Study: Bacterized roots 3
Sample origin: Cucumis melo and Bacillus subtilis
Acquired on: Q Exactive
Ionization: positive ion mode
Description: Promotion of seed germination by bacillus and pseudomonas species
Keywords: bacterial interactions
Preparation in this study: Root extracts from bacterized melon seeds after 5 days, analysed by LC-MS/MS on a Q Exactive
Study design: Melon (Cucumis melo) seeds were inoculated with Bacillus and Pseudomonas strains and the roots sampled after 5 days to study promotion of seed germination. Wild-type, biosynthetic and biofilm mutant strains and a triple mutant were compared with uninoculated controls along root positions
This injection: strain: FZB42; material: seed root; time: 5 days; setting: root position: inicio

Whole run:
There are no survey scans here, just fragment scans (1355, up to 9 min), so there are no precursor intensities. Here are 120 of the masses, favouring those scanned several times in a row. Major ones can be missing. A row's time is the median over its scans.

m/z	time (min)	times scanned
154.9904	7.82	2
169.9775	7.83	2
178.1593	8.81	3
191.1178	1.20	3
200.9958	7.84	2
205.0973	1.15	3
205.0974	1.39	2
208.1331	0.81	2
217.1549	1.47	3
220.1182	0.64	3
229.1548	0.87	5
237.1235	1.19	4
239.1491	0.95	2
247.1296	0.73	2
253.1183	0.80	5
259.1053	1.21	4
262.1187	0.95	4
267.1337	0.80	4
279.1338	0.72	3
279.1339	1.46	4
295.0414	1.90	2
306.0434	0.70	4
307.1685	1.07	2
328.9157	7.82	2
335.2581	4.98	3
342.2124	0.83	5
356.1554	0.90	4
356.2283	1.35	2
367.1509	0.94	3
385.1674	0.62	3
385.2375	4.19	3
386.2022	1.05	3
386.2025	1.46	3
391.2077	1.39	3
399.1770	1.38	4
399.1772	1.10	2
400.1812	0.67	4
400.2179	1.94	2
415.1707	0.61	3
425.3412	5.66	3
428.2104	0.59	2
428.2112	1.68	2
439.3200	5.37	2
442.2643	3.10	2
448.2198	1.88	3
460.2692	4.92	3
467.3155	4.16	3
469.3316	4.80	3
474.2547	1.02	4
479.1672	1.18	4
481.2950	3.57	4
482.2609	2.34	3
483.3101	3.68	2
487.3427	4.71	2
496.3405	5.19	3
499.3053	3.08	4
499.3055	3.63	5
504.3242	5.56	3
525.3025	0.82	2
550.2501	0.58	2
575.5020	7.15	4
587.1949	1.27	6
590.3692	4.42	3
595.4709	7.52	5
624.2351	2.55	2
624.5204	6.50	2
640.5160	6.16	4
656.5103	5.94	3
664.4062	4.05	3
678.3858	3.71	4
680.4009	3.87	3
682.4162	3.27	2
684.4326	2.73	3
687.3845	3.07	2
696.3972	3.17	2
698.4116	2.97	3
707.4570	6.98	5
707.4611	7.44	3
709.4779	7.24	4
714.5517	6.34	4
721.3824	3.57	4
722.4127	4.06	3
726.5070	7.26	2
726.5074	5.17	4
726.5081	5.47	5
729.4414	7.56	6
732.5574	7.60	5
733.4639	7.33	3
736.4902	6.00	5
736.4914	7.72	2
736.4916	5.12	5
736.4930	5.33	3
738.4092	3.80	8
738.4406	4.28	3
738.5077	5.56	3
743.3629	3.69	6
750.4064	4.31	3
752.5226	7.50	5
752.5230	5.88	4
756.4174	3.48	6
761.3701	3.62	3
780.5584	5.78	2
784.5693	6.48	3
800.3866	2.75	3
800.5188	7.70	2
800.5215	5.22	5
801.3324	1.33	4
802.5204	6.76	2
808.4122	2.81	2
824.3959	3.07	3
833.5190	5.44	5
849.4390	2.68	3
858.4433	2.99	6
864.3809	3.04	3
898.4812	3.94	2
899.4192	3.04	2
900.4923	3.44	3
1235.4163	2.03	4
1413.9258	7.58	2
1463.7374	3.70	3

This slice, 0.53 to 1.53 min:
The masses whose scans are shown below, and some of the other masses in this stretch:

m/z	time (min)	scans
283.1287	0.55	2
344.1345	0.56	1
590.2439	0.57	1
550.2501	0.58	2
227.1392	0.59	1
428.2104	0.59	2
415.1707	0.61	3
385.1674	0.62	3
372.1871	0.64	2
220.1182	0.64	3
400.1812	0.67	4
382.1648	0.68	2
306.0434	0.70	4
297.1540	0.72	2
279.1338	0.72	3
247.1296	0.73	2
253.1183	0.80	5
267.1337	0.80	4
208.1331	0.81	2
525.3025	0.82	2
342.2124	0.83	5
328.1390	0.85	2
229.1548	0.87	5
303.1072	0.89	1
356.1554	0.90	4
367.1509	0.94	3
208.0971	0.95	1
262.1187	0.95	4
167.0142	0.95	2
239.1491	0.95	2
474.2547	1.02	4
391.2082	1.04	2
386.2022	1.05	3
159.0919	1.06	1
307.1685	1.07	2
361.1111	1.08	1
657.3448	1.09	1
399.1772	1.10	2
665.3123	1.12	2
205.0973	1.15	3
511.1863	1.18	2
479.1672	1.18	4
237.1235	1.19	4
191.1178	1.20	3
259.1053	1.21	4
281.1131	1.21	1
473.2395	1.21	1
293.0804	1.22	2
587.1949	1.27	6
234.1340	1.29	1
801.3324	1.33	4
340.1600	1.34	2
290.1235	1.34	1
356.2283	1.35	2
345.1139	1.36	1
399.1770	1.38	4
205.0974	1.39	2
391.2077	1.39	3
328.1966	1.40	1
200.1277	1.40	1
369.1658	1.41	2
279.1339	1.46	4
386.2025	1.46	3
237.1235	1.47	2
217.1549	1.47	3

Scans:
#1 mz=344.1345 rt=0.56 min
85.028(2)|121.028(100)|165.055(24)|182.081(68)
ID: Ion formula C15H22NO8+; adduct and structure open. Estimated probability 0.99.
Peak assignments:
182.081: C9H12NO3+
165.055: C9H9O3+
121.028: C7H5O2+

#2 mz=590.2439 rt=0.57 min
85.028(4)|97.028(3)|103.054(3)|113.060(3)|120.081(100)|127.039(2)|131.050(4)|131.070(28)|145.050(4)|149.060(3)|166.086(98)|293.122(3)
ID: Ion formula C26H40NO14+; adduct and structure open. Estimated probability 0.99. Likely class: Carboxylic acids and derivatives.
Peak assignments:
166.086: C9H12NO2+
145.050: C6H9O4+
131.070: C6H11O3+
120.081: C8H10N+
85.028: C4H5O2+

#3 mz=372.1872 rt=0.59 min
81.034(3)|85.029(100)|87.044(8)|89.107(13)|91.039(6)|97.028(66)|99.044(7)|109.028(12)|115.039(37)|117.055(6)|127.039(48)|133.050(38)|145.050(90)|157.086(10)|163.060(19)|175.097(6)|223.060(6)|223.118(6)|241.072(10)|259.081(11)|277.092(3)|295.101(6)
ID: C14H30NO10+; most likely C14H26O10 as [M+NH4]+. No structure assigned. Estimated probability 0.94. Likely class: Organooxygen compounds.
Ranked candidates for C14H26O10 [M+NH4]+:
17% CCCOC1OC(COC2OCC(O)C(O)C2O)C(O)C(O)C1O
4% CC(C)OC1OC(COC2OCC(O)C(O)C2O)C(O)C(O)C1O
3% CC(C)OC1OC(COC2OCC(O)(CO)C2O)C(O)C(O)C1O
76% none of these
Peak assignments:
295.101: C11H19O9+
259.081: C11H15O7+
241.072: C11H13O6+
223.118: C9H19O6+
175.097: C8H15O4+
163.060: C6H11O5+
157.086: C8H13O3+
145.050: C6H9O4+
133.050: C5H9O4+
127.039: C6H7O3+
117.055: C5H9O3+
115.039: C5H7O3+
109.028: C6H5O2+
99.044: C5H7O2+
97.028: C5H5O2+
91.039: C3H7O3+
87.044: C4H7O2+
85.029: C4H5O2+

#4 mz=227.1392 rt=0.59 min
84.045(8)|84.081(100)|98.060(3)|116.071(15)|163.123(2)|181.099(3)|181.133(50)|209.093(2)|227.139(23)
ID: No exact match. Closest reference: gamma-L-Glutamyl-L-pipecolic acid, NC(CCC(=O)N1CCCCC1C(=O)O)C(=O)O ([M+H]+ 259.1288), shifted by -31.9898 (-O2). Likely C11H18N2O3, observed as [M+H]+. Treat the relationship as a lead only.
Peak assignments:
227.139: C11H19N2O3+ precursor
181.133: C10H17N2O+ loss of CH2O2
163.123: C10H15N2+ loss of CH2O2 + H2O
116.071: C5H10NO2+
98.060: C5H8NO+
84.081: C5H10N+
84.045: C4H6NO+

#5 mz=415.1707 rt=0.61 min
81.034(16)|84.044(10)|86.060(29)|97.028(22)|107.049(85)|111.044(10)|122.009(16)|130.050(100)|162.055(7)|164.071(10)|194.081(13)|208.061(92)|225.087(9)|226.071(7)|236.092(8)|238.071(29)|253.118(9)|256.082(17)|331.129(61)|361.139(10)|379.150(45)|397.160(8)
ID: C18H27N2O9+; most likely C18H26N2O9 as [M+H]+. No structure assigned. Estimated probability 0.96. Likely class: Carboxylic acids and derivatives.
Peak assignments:
397.160: C18H25N2O8+ loss of H2O
379.150: C18H23N2O7+ loss of 2 H2O
361.139: C18H21N2O6+ loss of 3 H2O
331.129: C17H19N2O5+
256.082: C11H14NO6+
253.118: C12H17N2O4+
238.071: C11H12NO5+
236.092: C12H14NO4+
226.071: C10H12NO5+
225.087: C10H13N2O4+
208.061: C10H10NO4+
194.081: C10H12NO3+
164.071: C9H10NO2+
162.055: C9H8NO2+
130.050: C5H8NO3+
122.009: C2H4NO5+
111.044: C6H7O2+
107.049: C7H7O+
97.028: C5H5O2+
86.060: C4H8NO+
84.044: C4H6NO+
81.034: C5H5O+

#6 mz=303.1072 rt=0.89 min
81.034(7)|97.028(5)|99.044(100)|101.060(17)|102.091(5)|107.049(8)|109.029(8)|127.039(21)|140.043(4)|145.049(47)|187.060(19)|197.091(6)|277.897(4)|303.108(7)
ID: Ion formula C13H19O8+; adduct and structure open. Estimated probability 0.98.
Peak assignments:
303.108: C13H19O8+ precursor
187.060: C8H11O5+
145.049: C6H9O4+
127.039: C6H7O3+
109.029: C6H5O2+
107.049: C7H7O+
101.060: C5H9O2+
99.044: C5H7O2+
97.028: C5H5O2+
81.034: C5H5O+

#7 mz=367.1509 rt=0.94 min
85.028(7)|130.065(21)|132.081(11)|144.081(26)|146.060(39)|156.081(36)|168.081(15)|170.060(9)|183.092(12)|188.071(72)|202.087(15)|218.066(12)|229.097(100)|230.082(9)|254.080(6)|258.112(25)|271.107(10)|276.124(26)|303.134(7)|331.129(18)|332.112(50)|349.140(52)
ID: Formula C17H22N2O7, ion [M+H]+. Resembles 1-beta-D-Glucopyranosyl-L-tryptophan (NC(Cc1cn(C2OC(CO)C(O)C(O)C2O)c2ccccc12)C(=O)O) but not peak for peak; possibly an isomer. Belongs to Nucleosides, nucleotides, and analogues / Nucleoside and nucleotide analogues.
Peak assignments:
332.112: C17H18NO6+ loss of H2O + NH3
303.134: C16H19N2O4+ loss of CH2O2 + H2O
276.124: C15H18NO4+ loss of C2H5NO3
258.112: C15H16NO3+
230.082: C13H12NO3+
229.097: C13H13N2O2+
218.066: C8H12NO6+
202.087: C12H12NO2+
188.071: C11H10NO2+
183.092: C12H11N2+
170.060: C11H8NO+
168.081: C12H10N+
156.081: C11H10N+
146.060: C9H8NO+
144.081: C10H10N+
132.081: C9H10N+
130.065: C9H8N+
85.028: C4H5O2+

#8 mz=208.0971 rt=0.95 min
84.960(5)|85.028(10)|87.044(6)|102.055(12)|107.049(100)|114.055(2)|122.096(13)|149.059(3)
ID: C11H14NO3+; most likely C11H13NO3 as [M+H]+. No structure assigned. Estimated probability 0.90. Likely class: Phenols.
Ranked candidates for C11H13NO3 [M+H]+:
19% N-[(4-hydroxyphenyl)methyl]-3-oxobutanamide, CC(=O)CC(=O)NCc1ccc(O)cc1
81% none of these
Peak assignments:
122.096: C8H12N+ loss of C3H2O3
107.049: C7H7O+
102.055: C4H8NO2+
87.044: C4H7O2+
85.028: C4H5O2+

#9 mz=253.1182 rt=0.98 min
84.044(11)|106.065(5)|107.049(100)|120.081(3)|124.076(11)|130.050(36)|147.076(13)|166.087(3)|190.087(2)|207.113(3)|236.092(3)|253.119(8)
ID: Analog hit: Madurastatin B2 | O=C(NC(CO)C(=O)O)c1ccccc1O | [M+CH3CN+H]+ | delta -13.9793 | +H2 -O. That gives C10H13NO4 ([M+CH3CN+H]+). Reads as a carbonyl reduced to CH2. The link is tentative.
Peak assignments:
253.119: C12H17N2O4+ precursor
190.087: C11H12NO2+ loss of CH5NO2
147.076: C5H11N2O3+
130.050: C5H8NO3+
124.076: C7H10NO+
107.049: C7H7O+
84.044: C4H6NO+

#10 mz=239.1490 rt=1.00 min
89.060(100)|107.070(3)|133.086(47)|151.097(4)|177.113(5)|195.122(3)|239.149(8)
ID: Ion formula C10H23O6+; adduct and structure open. Estimated probability 1.00. Likely class: Organooxygen compounds.
Peak assignments:
239.149: C10H23O6+ precursor
177.113: C8H17O4+ loss of C2H6O2
133.086: C6H13O3+
89.060: C4H9O2+

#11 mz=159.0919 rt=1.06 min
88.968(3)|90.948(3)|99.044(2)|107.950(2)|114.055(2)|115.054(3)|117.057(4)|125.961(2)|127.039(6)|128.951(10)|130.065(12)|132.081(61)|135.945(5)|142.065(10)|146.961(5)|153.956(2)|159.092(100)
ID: Ion formula C10H11N2+; adduct and structure open. Estimated probability 1.00.
Peak assignments:
159.092: C10H11N2+ precursor
142.065: C10H8N+ loss of NH3
132.081: C9H10N+ loss of HCN
130.065: C9H8N+ loss of CH3N
115.054: C9H7+ loss of CH4N2

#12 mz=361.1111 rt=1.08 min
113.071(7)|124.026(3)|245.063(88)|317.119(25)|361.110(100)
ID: C13H22NaO10+; most likely C13H22O10 as [M+Na]+. No structure assigned. Another ion of the same compound would help confirm this. Estimated probability 0.92.
Peak assignments:
361.110: C13H22NaO10+ precursor
245.063: C8H14NaO7+

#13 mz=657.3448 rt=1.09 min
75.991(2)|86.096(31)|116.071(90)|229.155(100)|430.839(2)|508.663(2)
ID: By mass alone: 116.071 C5H10NO2+, 86.096 C5H12N+. Often a marker: 86.096 (leucine or isoleucine immonium); isomers are possible. Tentative formulas, best first: C28H53N2O15+, score 0.11.

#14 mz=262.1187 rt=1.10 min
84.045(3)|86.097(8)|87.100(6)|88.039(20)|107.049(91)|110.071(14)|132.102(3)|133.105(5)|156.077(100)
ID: C13H16N3O3+; most likely C13H15N3O3 as [M+H]+. No structure assigned. Estimated probability 0.99. Likely class: Carboxylic acids and derivatives.
Peak assignments:
156.077: C6H10N3O2+
110.071: C5H8N3+
107.049: C7H7O+
88.039: C3H6NO2+
86.097: C5H12N+

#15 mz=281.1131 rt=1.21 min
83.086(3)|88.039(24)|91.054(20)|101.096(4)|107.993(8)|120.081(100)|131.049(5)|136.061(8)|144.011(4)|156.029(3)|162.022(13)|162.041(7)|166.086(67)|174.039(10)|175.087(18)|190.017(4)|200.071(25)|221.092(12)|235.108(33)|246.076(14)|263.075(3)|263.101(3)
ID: Level 2: Asp-Phe | C13H16N2O5 | [M+H]+ | N(=C(O)C(N)CC(=O)O)C(Cc1ccccc1)C(=O)O. Class: Carboxylic acids and derivatives.
Peak assignments:
263.101: C13H15N2O4+ loss of H2O
246.076: C13H12NO4+ loss of H2O + NH3
235.108: C12H15N2O3+ loss of CH2O2
221.092: C11H13N2O3+ (piece *C(N)C(O)=NC(Cc1ccccc1)C(=O)O)
200.071: C12H10NO2+
175.087: C10H11N2O+
166.086: C9H12NO2+
131.049: C9H7O+
120.081: C8H10N+ phenylalanine immonium
91.054: C7H7+ benzyl/tropylium
88.039: C3H6NO2+

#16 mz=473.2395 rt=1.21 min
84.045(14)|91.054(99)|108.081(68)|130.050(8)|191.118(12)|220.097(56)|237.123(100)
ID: Ion formula C24H33N4O6+; adduct and structure open. Estimated probability 0.99. Likely class: Carboxylic acids and derivatives.
Peak assignments:
237.123: C12H17N2O3+
220.097: C12H14NO3+
191.118: C11H15N2O+
130.050: C5H8NO3+
108.081: C7H10N+
91.054: C7H7+
84.045: C4H6NO+

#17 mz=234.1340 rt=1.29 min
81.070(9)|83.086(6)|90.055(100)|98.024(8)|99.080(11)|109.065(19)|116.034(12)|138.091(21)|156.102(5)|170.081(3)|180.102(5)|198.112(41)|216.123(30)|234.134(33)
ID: C10H20NO5+; most likely C10H19NO5 as [M+H]+. No structure assigned. Estimated probability 1.00.
Ranked candidates for C10H19NO5 [M+H]+:
20% CC(O)C(C)(C)C(O)C(=O)NCCC(=O)O
10% CCC(C)(CO)C(O)C(=O)NCCC(=O)O (in silico)
3% CC(C)(CCO)C(O)C(=O)NCCC(=O)O
67% none of these
Peak assignments:
234.134: C10H20NO5+ precursor
216.123: C10H18NO4+ loss of H2O
198.112: C10H16NO3+ loss of 2 H2O
180.102: C10H14NO2+ loss of 3 H2O
156.102: C8H14NO2+ loss of C2H6O3
138.091: C8H12NO+
116.034: C4H6NO3+
109.065: C7H9O+
99.080: C6H11O+
98.024: C4H4NO2+
90.055: C3H8NO2+
83.086: C6H11+
81.070: C6H9+

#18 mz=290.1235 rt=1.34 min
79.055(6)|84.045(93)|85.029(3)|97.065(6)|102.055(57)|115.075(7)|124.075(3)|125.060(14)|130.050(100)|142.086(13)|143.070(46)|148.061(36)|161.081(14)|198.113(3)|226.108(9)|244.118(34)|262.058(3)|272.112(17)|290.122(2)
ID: C12H20NO7+; most likely C12H19NO7 as [M+H]+. No structure assigned. Estimated probability 1.00. Likely class: Carboxylic acids and derivatives.
Ranked candidates for C12H19NO7 [M+H]+:
21% O=C(O)CCCCCC(=O)NC(CCC(=O)O)C(=O)O (in silico)
79% none of these
Peak assignments:
290.122: C12H20NO7+ precursor
272.112: C12H18NO6+ loss of H2O
244.118: C11H18NO5+ loss of CH2O2
226.108: C11H16NO4+ loss of CH2O2 + H2O
161.081: C7H13O4+
148.061: C5H10NO4+
143.070: C7H11O3+
142.086: C7H12NO2+
130.050: C5H8NO3+
125.060: C7H9O2+
115.075: C6H11O2+
102.055: C4H8NO2+
97.065: C6H9O+
84.045: C4H6NO+
79.055: C6H7+

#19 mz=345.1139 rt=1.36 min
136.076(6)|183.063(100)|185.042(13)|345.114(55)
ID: C13H22NaO9+; most likely C13H22O9 as [M+Na]+. No structure assigned. Another ion of the same compound would help confirm this. Estimated probability 0.76.
Peak assignments:
345.114: C13H22NaO9+ precursor
185.042: C6H10NaO5+
183.063: C7H12NaO4+

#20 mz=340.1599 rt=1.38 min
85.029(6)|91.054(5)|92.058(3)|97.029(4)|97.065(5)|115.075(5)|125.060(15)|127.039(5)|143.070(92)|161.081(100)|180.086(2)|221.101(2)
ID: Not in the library, but it fragments like Glycan Chitobiose (NC1C(OC2C(CO)OC(O)C(N)C2O)OC(CO)C(O)C1O) offset by -0.9952 = +CH -N. That gives C13H25NO9 ([M+H]+). The link is tentative.
Peak assignments:
180.086: C6H14NO5+
161.081: C7H13O4+
143.070: C7H11O3+
127.039: C6H7O3+
125.060: C7H9O2+
115.075: C6H11O2+

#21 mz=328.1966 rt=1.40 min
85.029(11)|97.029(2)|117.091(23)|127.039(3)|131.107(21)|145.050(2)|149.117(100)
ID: C13H30NO8+; most likely C13H26O8 as [M+NH4]+. No structure assigned. Estimated probability 0.99.
Peak assignments:
149.117: C7H17O3+
131.107: C7H15O2+
117.091: C6H13O2+
85.029: C4H5O2+

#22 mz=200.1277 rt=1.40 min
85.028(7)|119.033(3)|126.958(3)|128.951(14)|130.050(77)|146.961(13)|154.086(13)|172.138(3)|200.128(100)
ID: C10H18NO3+; most likely C10H17NO3 as [M+H]+. No structure assigned. Estimated probability 0.76.
Peak assignments:
200.128: C10H18NO3+ precursor
154.086: C8H12NO2+ loss of C2H6O
130.050: C5H8NO3+ loss of C5H10
85.028: C4H5O2+

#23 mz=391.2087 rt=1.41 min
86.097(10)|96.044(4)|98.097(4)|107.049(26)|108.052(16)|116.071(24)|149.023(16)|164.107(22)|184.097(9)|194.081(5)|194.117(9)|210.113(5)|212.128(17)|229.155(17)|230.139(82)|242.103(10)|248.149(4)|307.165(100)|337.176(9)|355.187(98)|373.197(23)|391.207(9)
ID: C17H31N2O8+; most likely C17H30N2O8 as [M+H]+. No structure assigned. Estimated probability 0.98. Likely class: Carboxylic acids and derivatives.
Ranked candidates for C17H30N2O8 [M+H]+:
15% CC(C)CC(NCC(=O)C(O)C(O)C(O)CO)C(=O)N1CCCC1C(=O)O (in silico)
85% none of these
Peak assignments:
391.207: C17H31N2O8+ precursor
373.197: C17H29N2O7+ loss of H2O
355.187: C17H27N2O6+ loss of 2 H2O
337.176: C17H25N2O5+ loss of 3 H2O
307.165: C16H23N2O4+
242.103: C11H16NO5+
230.139: C11H20NO4+
229.155: C11H21N2O3+
212.128: C11H18NO3+
210.113: C11H16NO3+
194.117: C11H16NO2+
194.081: C10H12NO3+
184.097: C9H14NO3+
164.107: C10H14NO+
149.023: C8H5O3+
116.071: C5H10NO2+
107.049: C7H7O+
98.097: C6H12N+
86.097: C5H12N+

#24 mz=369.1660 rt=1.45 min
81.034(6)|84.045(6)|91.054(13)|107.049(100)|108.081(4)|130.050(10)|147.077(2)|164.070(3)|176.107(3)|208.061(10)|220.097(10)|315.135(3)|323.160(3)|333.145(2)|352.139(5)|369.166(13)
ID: C17H25N2O7+; most likely C17H24N2O7 as [M+H]+. No structure assigned. Estimated probability 0.86.
Peak assignments:
369.166: C17H25N2O7+ precursor
352.139: C17H22NO7+ loss of NH3
220.097: C12H14NO3+
208.061: C10H10NO4+
130.050: C5H8NO3+
107.049: C7H7O+
91.054: C7H7+
84.045: C4H6NO+
81.034: C5H5O+

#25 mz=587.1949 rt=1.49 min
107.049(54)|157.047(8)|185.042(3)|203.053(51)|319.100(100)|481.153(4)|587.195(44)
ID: C24H36NaO15+; most likely C24H36O15 as [M+Na]+. No structure assigned. Estimated probability 0.97. Likely class: Fatty Acyls.
Ranked candidates for C24H36O15 [M+Na]+:
45% CC(C)(OC1OC(CO)C(O)C(O)C1O)C(O)C(=O)OCc1ccc(OC2OC(CO)C(O)C(O)C2O)cc1
3% CC(C)(O)C(OC1OC(CO)C(O)C(O)C1O)C(=O)OCc1ccc(OC2OC(CO)C(O)C(O)C2O)cc1 (in silico)
52% none of these
Peak assignments:
587.195: C24H36NaO15+ precursor
319.100: C11H20NaO9+
203.053: C6H12NaO6+
157.047: C5H10NaO4+
107.049: C7H7O+

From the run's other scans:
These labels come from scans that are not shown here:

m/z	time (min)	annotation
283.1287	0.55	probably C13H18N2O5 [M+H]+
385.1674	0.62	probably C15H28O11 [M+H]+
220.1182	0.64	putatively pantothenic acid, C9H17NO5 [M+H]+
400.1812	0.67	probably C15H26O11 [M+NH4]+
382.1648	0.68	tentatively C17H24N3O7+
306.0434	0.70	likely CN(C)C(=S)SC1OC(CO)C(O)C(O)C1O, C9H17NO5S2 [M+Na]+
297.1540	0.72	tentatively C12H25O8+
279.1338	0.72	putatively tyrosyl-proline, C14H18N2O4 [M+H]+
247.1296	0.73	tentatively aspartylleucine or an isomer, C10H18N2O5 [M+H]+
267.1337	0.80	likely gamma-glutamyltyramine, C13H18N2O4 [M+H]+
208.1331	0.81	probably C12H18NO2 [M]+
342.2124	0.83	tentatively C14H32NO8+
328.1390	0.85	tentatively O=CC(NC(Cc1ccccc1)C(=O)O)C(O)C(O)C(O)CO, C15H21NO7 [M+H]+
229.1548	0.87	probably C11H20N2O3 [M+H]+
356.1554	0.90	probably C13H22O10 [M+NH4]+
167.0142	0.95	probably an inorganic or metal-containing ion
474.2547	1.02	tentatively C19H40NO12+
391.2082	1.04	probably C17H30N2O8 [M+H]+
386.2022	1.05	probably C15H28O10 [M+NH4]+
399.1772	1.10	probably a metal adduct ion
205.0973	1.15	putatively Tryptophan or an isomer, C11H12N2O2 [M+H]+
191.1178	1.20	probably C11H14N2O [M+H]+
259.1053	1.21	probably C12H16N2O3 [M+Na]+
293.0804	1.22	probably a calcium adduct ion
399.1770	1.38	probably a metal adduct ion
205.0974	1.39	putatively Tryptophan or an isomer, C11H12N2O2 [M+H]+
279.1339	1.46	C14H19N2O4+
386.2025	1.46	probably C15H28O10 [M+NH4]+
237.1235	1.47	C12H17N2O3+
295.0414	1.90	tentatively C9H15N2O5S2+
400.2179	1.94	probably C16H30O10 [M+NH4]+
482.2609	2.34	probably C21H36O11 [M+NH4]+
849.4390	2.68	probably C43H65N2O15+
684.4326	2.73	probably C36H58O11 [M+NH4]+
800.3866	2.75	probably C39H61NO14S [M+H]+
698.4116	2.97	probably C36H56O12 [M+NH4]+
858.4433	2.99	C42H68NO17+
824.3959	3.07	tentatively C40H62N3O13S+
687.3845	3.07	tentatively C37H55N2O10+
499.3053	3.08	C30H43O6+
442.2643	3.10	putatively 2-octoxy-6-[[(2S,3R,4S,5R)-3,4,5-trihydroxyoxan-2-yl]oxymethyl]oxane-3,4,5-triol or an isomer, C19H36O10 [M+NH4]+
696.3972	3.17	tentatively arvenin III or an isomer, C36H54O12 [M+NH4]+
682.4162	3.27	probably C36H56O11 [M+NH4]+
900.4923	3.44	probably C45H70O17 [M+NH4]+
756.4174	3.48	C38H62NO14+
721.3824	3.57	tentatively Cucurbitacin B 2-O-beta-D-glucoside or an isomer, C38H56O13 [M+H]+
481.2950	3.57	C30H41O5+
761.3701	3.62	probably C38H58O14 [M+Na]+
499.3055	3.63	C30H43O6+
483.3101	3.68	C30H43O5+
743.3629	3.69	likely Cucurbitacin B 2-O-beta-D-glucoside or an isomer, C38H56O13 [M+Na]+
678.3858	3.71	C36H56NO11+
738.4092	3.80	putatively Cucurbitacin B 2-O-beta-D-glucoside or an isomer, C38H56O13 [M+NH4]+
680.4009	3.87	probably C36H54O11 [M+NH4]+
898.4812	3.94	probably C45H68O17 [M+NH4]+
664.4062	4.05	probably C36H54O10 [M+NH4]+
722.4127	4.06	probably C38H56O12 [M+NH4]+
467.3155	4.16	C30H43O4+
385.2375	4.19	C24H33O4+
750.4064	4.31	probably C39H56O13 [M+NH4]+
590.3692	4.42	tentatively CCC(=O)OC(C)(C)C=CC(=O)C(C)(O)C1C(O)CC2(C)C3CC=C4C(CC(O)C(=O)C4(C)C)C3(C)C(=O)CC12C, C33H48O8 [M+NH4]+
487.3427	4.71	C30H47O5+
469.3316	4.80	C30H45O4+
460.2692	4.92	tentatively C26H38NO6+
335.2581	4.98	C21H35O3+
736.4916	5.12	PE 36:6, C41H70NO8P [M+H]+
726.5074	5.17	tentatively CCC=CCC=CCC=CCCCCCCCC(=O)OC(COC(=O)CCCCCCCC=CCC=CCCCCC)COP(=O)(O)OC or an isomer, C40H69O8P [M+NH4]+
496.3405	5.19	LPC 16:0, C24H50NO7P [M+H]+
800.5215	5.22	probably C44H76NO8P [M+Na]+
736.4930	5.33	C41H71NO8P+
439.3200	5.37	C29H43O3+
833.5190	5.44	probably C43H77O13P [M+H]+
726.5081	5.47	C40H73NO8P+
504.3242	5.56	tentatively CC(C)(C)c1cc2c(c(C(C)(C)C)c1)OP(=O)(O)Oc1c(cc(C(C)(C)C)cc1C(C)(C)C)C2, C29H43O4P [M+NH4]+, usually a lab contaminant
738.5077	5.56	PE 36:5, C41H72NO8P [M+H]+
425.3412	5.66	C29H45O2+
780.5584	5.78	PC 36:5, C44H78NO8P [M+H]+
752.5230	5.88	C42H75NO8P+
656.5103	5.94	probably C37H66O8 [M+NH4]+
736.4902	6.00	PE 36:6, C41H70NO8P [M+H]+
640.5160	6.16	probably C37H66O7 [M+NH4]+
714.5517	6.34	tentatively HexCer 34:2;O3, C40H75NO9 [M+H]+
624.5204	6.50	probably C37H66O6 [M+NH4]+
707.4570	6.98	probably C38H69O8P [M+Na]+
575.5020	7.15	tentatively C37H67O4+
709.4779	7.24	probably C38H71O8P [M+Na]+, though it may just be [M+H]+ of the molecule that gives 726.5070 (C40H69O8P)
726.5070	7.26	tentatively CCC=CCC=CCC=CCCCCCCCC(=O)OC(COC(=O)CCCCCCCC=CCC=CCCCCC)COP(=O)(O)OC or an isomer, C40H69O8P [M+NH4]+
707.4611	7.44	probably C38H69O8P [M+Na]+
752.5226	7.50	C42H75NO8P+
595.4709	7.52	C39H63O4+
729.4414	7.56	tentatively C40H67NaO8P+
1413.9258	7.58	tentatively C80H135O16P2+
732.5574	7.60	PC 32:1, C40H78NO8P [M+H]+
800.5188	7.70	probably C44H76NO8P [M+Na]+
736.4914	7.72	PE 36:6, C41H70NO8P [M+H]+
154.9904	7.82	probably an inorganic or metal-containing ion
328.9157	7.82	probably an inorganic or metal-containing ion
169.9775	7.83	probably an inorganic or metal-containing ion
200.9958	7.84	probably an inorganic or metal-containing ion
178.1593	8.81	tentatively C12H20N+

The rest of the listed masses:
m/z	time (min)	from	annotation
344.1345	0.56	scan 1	C15H22NO8+
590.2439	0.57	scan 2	C26H40NO14+
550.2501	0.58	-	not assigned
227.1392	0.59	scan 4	probably C11H18N2O3 [M+H]+
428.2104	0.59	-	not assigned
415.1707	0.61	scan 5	probably C18H26N2O9 [M+H]+
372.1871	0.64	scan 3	probably C14H26O10 [M+NH4]+
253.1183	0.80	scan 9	probably C10H13NO4 [M+CH3CN+H]+
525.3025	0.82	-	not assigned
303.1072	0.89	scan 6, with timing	probably [M+H-2H2O]+ of the molecule that gives 356.1554 (C13H22O10)
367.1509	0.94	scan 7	tentatively 1-beta-D-Glucopyranosyl-L-tryptophan or an isomer, C17H22N2O7 [M+H]+
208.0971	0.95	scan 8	probably C11H13NO3 [M+H]+
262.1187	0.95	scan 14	probably C13H15N3O3 [M+H]+
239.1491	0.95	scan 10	C10H23O6+
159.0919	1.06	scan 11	C10H11N2+
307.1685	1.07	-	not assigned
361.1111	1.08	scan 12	probably C13H22O10 [M+Na]+
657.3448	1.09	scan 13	not assigned
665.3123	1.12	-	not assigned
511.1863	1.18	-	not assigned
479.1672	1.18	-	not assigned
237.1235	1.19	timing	probably [M+H]+ of the molecule that gives 259.1053 (C12H16N2O3)
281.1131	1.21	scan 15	putatively Asp-Phe, C13H16N2O5 [M+H]+
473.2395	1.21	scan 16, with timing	probably [2M+H]+ of the molecule that gives 259.1053 (C12H16N2O3)
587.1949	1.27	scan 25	probably C24H36O15 [M+Na]+
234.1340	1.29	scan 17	probably C10H19NO5 [M+H]+
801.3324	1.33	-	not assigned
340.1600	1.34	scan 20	probably C13H25NO9 [M+H]+
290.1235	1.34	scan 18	probably C12H19NO7 [M+H]+
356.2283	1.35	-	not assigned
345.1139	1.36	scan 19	probably C13H22O9 [M+Na]+
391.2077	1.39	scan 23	probably C17H30N2O8 [M+H]+
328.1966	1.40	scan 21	probably C13H26O8 [M+NH4]+
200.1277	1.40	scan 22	probably C10H17NO3 [M+H]+
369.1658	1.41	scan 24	probably C17H24N2O7 [M+H]+
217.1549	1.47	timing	probably [M+NH4]+ of the molecule that gives 200.1277 (C10H17NO3)
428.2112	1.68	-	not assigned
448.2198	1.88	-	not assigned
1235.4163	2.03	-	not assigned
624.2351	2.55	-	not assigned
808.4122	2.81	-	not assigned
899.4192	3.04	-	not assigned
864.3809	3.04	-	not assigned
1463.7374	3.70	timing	probably [2M+Na]+ of the molecule that gives 743.3629 (likely Cucurbitacin B 2-O-beta-D-glucoside or an isomer)
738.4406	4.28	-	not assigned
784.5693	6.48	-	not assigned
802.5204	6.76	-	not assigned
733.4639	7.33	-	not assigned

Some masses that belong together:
- At 0.90 min, 2 masses probably come from one molecule, C13H22O10: 356.1554 [M+NH4]+ and 303.1072 [M+H-2H2O]+.
- At 1.21 min, 3 masses probably come from one molecule, C12H16N2O3: 259.1053 [M+Na]+, 237.1235 [M+H]+ and 473.2395 [2M+H]+.
- At 1.40 min, 2 masses probably come from one molecule, C10H17NO3: 200.1277 [M+H]+ and 217.1549 [M+NH4]+.
- At 3.69 min, 2 masses probably come from one molecule, likely Cucurbitacin B 2-O-beta-D-glucoside or an isomer (C38H56O13): 743.3629 [M+Na]+ and 1463.7374 [2M+Na]+.